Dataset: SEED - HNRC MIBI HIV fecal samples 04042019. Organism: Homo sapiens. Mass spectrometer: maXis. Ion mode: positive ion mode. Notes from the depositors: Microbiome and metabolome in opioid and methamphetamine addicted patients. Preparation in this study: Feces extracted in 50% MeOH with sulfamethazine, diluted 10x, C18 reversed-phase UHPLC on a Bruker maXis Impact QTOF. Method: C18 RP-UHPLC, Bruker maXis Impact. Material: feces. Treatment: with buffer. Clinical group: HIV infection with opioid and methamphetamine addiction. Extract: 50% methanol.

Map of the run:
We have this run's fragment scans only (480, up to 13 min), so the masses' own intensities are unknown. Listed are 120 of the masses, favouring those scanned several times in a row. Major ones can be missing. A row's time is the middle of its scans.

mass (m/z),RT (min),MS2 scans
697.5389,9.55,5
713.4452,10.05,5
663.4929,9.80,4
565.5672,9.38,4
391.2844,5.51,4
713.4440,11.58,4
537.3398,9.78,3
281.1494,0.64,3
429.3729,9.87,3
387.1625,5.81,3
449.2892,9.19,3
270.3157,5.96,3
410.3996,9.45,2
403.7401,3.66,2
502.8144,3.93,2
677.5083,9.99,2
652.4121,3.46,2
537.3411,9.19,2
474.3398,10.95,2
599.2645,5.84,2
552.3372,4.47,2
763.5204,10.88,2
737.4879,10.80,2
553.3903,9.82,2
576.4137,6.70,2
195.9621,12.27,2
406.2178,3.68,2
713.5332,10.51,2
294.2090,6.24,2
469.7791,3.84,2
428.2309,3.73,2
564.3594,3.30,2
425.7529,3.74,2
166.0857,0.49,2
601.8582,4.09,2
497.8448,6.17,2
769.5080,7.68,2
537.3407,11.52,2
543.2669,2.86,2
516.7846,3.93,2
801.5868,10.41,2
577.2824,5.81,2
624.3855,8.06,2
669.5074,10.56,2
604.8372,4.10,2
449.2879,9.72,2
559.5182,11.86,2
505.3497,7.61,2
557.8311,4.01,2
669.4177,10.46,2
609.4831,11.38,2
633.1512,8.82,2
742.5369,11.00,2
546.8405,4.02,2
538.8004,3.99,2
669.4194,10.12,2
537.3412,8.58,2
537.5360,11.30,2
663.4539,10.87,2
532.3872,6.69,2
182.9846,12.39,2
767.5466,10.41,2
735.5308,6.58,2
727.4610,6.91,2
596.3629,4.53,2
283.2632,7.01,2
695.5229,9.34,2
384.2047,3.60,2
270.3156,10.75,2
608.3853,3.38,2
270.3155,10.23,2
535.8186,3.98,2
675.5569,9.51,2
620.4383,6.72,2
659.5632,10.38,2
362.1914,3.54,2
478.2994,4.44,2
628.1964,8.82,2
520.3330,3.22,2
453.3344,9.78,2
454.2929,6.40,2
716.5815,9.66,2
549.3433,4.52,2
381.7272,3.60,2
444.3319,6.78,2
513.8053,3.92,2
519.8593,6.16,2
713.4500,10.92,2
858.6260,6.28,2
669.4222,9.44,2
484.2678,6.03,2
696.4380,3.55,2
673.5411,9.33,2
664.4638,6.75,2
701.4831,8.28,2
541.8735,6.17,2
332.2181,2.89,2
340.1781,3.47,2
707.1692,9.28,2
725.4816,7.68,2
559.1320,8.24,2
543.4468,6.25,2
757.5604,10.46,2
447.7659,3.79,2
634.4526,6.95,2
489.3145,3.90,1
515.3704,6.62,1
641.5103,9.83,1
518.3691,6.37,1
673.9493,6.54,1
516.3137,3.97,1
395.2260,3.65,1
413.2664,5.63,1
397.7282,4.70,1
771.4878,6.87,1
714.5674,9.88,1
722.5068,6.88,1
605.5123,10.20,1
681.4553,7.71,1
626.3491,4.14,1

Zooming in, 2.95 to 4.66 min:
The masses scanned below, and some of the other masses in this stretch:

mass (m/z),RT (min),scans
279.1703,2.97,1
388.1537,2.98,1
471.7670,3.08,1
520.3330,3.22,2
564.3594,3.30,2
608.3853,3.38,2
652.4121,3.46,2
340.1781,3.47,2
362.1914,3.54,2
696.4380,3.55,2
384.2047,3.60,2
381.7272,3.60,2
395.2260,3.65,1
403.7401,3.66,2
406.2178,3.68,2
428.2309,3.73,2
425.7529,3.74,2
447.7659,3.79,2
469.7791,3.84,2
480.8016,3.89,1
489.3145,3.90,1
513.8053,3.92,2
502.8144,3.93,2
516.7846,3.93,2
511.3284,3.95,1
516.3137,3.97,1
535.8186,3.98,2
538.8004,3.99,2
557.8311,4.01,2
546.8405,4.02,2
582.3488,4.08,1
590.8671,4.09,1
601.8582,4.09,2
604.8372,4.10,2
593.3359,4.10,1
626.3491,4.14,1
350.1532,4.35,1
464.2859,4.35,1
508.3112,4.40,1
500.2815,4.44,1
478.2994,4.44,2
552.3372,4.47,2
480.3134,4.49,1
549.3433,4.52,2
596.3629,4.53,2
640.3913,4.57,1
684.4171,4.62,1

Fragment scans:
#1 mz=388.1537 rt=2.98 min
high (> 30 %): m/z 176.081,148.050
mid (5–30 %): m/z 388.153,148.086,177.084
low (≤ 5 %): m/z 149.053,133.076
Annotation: Tentatively 4'-hydroxytrazodone, O=c1n(CCCN2CCN(c3ccc(O)c(Cl)c3)CC2)nc2ccccn12 (C19H22ClN5O2, [M+H]+). Class: Diazinanes.
Assigned peaks: 148.050 C7H6N3O+; 148.086 C8H10N3+; 176.081 C9H10N3O+; 388.153 precursor
Candidates for C19H22ClN5O2 [M+H]+, with the chance of each: 4'-hydroxytrazodone, O=c1n(CCCN2CCN(c3ccc(O)c(Cl)c3)CC2)nc2ccccn12: 63%; O=c1n(CCC[N+]2([O-])CCN(c3cccc(Cl)c3)CC2)nc2ccccn12: 4%; other: 33%

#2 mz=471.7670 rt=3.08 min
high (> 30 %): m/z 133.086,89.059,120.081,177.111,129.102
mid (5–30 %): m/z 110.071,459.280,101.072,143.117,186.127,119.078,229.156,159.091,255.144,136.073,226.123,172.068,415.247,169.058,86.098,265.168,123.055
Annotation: Fragments with one fitting formula: 159.091 C10H11N2+, 143.117 C7H15N2O+, 133.086 C6H13O3+, 129.102 C6H13N2O+, 123.055 C6H7N2O+, 120.081 C8H10N+, 110.071 C5H8N3+, 89.059 C4H9O2+. Often a marker: 133.086 (polyethylene glycol unit), 120.081 (phenylalanine immonium), 110.071 (histidine immonium); isomers are possible.

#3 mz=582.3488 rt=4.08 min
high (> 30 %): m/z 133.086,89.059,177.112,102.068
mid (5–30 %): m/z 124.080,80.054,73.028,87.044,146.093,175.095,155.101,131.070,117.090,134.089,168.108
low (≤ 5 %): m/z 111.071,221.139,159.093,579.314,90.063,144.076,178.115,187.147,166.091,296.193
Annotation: Fragments with one fitting formula: 133.086 C6H13O3+, 131.070 C6H11O3+, 89.059 C4H9O2+, 87.044 C4H7O2+, 73.028 C3H5O2+. Often a marker: 133.086 (polyethylene glycol unit), 89.059 (polyethylene glycol unit); isomers are possible. Ranked ion formulas (unconfirmed): C27H52NO12+ 0.49.

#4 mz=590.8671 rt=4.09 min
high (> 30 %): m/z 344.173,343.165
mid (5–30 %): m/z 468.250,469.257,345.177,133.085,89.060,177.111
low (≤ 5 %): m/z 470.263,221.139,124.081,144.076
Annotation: Fragments with one fitting formula: 133.085 C6H13O3+, 89.060 C4H9O2+.

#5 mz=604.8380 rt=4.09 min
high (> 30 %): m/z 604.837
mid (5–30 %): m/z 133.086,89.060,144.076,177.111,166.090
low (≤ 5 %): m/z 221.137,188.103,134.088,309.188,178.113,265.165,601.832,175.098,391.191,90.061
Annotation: Fragments with one fitting formula: 144.076 C5H10N3O2+, 133.086 C6H13O3+. Often a marker: 133.086 (polyethylene glycol unit); isomers are possible.

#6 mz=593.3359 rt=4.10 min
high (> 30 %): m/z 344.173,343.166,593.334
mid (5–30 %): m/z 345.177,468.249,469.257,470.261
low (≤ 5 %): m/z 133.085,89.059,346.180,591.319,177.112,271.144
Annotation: Likely formula C33H44N4O6 ([M+H]+, ion C33H45N4O6+). Class: Tetrapyrroles and derivatives.
Assigned peaks: 343.166 C22H21N3O+•; 344.173 C19H24N2O4+•; 468.249 C28H36O6+•; 469.257 C28H37O6+ loss of C5H8N4; 593.334 precursor
Candidates for C33H44N4O6 [M+H]+, with the chance of each: CCC1=C(C)C(Cc2[nH]c(C=C3N=C(CC4NC(=O)C(C)C4CC)C(C)=C3CCC(=O)O)c(CCC(=O)O)c2C)NC1=O (in silico): 16%; other: 84%

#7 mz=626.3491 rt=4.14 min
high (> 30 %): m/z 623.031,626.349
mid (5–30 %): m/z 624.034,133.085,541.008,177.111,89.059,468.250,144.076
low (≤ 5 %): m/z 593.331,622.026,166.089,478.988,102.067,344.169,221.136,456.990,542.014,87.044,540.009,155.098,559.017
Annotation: Fragments with one fitting formula: 144.076 C5H10N3O2+, 133.085 C6H13O3+, 89.059 C4H9O2+.

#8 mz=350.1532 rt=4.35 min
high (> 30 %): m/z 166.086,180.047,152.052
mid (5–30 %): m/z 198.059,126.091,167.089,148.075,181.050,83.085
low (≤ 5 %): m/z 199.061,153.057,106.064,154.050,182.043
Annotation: Ranked ion formulas (unconfirmed): C17H24N3O3S+ 0.89. The first would be C17H23N3O3S as [M+H]+. Assuming C17H24N3O3S+: assigned product ions: 198.059 C9H12NO2S+, 180.047 C9H10NOS+, 166.086 C9H12NO2+, 152.052 C8H10NS+, 148.075 C9H10NO+, 126.091 C7H12NO+, 83.085 C6H11+.

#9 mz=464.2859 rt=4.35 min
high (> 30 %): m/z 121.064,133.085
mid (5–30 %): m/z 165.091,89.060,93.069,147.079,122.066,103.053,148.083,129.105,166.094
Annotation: Tentatively OCCOCCOCCOCCOCCOCCOCCOCCOc1ccccc1 (C22H38O9, [M+NH4]+). Class: Phenol ethers.
Assigned peaks: 89.060 C4H9O2+; 93.069 C7H9+; 103.053 C8H7+; 121.064 C8H9O+; 133.085 C6H13O3+; 147.079 C10H11O+; 165.091 C10H13O2+
Candidates for C22H38O9 [M+NH4]+, with the chance of each: OCCOCCOCCOCCOCCOCCOCCOCCOc1ccccc1: 65%; other: 35%

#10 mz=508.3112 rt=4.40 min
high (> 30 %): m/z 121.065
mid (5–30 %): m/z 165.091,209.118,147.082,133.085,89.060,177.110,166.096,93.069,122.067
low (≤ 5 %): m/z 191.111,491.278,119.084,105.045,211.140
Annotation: Ion formula probably C24H46NO10+. This ion alone may not settle the call.
Assigned peaks: 89.060 C4H9O2+; 93.069 C7H9+; 121.065 C8H9O+; 133.085 C6H13O3+; 165.091 C10H13O2+

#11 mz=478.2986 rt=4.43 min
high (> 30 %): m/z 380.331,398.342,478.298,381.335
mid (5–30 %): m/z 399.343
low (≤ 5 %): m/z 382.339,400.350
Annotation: Ion formula probably C27H44NO4S+.

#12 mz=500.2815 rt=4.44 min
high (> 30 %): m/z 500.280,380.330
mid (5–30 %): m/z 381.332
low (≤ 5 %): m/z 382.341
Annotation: Ion formula probably C27H43NNaO4S+.

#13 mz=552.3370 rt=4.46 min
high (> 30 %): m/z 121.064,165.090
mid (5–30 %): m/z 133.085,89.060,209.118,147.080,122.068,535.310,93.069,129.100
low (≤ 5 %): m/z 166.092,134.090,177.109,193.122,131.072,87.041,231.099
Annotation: Likely OCCOCCOCCOCCOCCOCCOCCOCCOCCOCCOc1ccccc1 (C26H46O11, [M+NH4]+). Class: Phenol ethers.
Assigned peaks: 89.060 C4H9O2+; 93.069 C7H9+; 121.064 C8H9O+; 133.085 C6H13O3+; 147.080 C10H11O+; 165.090 C10H13O2+; 193.122 C12H17O2+; 535.310 C26H47O11+ loss of NH3
Candidates for C26H46O11 [M+NH4]+, with the chance of each: OCCOCCOCCOCCOCCOCCOCCOCCOCCOCCOc1ccccc1: 73%; other: 27%

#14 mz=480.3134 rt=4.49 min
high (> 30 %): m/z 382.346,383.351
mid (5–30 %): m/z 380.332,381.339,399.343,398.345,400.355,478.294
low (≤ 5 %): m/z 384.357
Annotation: Likely formula C27H45NO4S ([M+H]+, ion C27H46NO4S+). Class: Steroids and steroid derivatives. A better scan would help confirm this.
Assigned peaks: 380.332 C24H46NS+ loss of C3O4; 382.346 C27H44N+ loss of H2O4S; 400.355 C27H46NO+ loss of SO3

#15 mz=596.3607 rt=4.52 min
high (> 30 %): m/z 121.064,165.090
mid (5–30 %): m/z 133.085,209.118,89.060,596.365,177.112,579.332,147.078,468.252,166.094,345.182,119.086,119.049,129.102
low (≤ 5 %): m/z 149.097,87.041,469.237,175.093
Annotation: Fragments with one fitting formula: 133.085 C6H13O3+, 129.102 C6H13N2O+, 89.060 C4H9O2+. Often a marker: 133.085 (polyethylene glycol unit), 89.060 (polyethylene glycol unit); isomers are possible.

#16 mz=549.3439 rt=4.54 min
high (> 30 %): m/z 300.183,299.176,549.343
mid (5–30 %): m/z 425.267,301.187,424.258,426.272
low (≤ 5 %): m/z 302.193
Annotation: Likely formula C32H44N4O4 ([M+H]+, ion C32H45N4O4+). A better scan would help confirm this.
Assigned peaks: 300.183 C18H24N2O2+•; 424.258 C25H34N3O3+ loss of C7H11NO; 425.267 C27H37O4+ loss of C5H8N4; 549.343 precursor

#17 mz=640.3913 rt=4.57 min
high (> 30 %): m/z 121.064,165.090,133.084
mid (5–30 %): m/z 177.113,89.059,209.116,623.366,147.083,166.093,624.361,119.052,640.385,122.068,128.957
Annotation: Likely OCCOCCOCCOCCOCCOCCOCCOCCOCCOCCOCCOCCOc1ccccc1 (C30H54O13, [M+NH4]+). Class: Phenol ethers. A better scan would help confirm this.
Assigned peaks: 89.059 C4H9O2+; 121.064 C8H9O+; 165.090 C10H13O2+; 209.116 C12H17O3+; 640.385 precursor
Candidates for C30H54O13 [M+NH4]+, with the chance of each: OCCOCCOCCOCCOCCOCCOCCOCCOCCOCCOCCOCCOc1ccccc1: 70%; other: 30%

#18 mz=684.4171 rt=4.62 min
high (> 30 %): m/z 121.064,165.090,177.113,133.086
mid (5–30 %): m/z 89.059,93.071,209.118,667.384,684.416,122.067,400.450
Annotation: Tentatively OCCOCCOCCOCCOCCOCCOCCOCCOCCOCCOCCOCCOCCOc1ccccc1 (C32H58O14, [M+NH4]+).
Assigned peaks: 89.059 C4H9O2+; 121.064 C8H9O+; 133.086 C6H13O3+; 165.090 C10H13O2+; 684.416 precursor
Candidates for C32H58O14 [M+NH4]+, with the chance of each: OCCOCCOCCOCCOCCOCCOCCOCCOCCOCCOCCOCCOCCOc1ccccc1: 58%; other: 42%

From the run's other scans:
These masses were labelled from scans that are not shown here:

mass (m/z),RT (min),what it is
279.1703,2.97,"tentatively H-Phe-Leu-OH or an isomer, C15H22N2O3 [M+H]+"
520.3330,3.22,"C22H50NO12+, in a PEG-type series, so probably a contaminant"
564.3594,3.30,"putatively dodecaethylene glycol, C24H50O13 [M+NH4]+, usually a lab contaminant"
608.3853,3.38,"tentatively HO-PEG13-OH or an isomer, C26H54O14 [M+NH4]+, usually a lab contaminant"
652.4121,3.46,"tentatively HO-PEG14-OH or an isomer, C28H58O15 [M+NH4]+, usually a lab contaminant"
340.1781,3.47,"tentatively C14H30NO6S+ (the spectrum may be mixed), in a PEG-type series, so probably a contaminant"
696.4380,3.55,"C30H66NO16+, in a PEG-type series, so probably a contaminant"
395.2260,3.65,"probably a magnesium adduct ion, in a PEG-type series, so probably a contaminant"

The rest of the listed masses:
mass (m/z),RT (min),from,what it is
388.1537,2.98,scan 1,"tentatively 4'-hydroxytrazodone, C19H22ClN5O2 [M+H]+"
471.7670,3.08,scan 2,not assigned
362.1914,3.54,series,"probably a PEG-type polymer or detergent, in a series with steps of C2H4O"
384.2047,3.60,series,"probably a PEG-type polymer or detergent, in a series with steps of C2H4O"
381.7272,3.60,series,"probably a PEG-type polymer or detergent, in a series with steps of C2H4O"
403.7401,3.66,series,"probably a PEG-type polymer or detergent, in a series with steps of C2H4O"
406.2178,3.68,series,"probably a PEG-type polymer or detergent, in a series with steps of C2H4O"
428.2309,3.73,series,"probably a PEG-type polymer or detergent, in a series with steps of C2H4O"
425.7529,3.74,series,"probably a PEG-type polymer or detergent, in a series with steps of C2H4O"
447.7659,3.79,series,"probably a PEG-type polymer or detergent, in a series with steps of C2H4O"
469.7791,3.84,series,"probably a PEG-type polymer or detergent, in a series with steps of C2H4O"
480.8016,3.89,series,"probably a PEG-type polymer or detergent, in a series with steps of C2H4O"
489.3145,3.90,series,"probably a PEG-type polymer or detergent, in a series with steps of C2H4O"
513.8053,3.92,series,"probably a PEG-type polymer or detergent, in a series with steps of C2H4O"
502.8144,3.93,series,"probably a PEG-type polymer or detergent, in a series with steps of C2H4O"
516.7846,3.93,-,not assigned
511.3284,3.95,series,"probably a PEG-type polymer or detergent, in a series with steps of C2H4O"
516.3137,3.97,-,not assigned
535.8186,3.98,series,"probably a PEG-type polymer or detergent, in a series with steps of C2H4O"
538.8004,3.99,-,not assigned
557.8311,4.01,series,"probably a PEG-type polymer or detergent, in a series with steps of C2H4O"
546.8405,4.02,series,"probably a PEG-type polymer or detergent, in a series with steps of C2H4O"
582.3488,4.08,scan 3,not assigned
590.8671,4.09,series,"probably a PEG-type polymer or detergent, in a series with steps of C2H4O"
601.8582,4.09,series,"probably a PEG-type polymer or detergent, in a series with steps of C2H4O"
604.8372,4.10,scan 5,not assigned
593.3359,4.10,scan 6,probably C33H44N4O6 [M+H]+
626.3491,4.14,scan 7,not assigned
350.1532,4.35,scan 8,not assigned
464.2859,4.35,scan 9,"tentatively OCCOCCOCCOCCOCCOCCOCCOCCOc1ccccc1, C22H38O9 [M+NH4]+, usually a lab contaminant"
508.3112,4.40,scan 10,"tentatively C24H46NO10+, in a PEG-type series, so probably a contaminant"
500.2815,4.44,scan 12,tentatively C27H43NNaO4S+
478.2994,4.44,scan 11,tentatively C27H44NO4S+
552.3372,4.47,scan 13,"likely OCCOCCOCCOCCOCCOCCOCCOCCOCCOCCOc1ccccc1, C26H46O11 [M+NH4]+, usually a lab contaminant"
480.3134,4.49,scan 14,probably C27H45NO4S [M+H]+
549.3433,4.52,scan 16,probably C32H44N4O4 [M+H]+
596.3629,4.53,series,"probably a PEG-type polymer or detergent, in a series with steps of C2H4O"
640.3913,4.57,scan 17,"likely OCCOCCOCCOCCOCCOCCOCCOCCOCCOCCOCCOCCOc1ccccc1, C30H54O13 [M+NH4]+, usually a lab contaminant"
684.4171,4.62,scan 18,"tentatively OCCOCCOCCOCCOCCOCCOCCOCCOCCOCCOCCOCCOCCOc1ccccc1, C32H58O14 [M+NH4]+, usually a lab contaminant"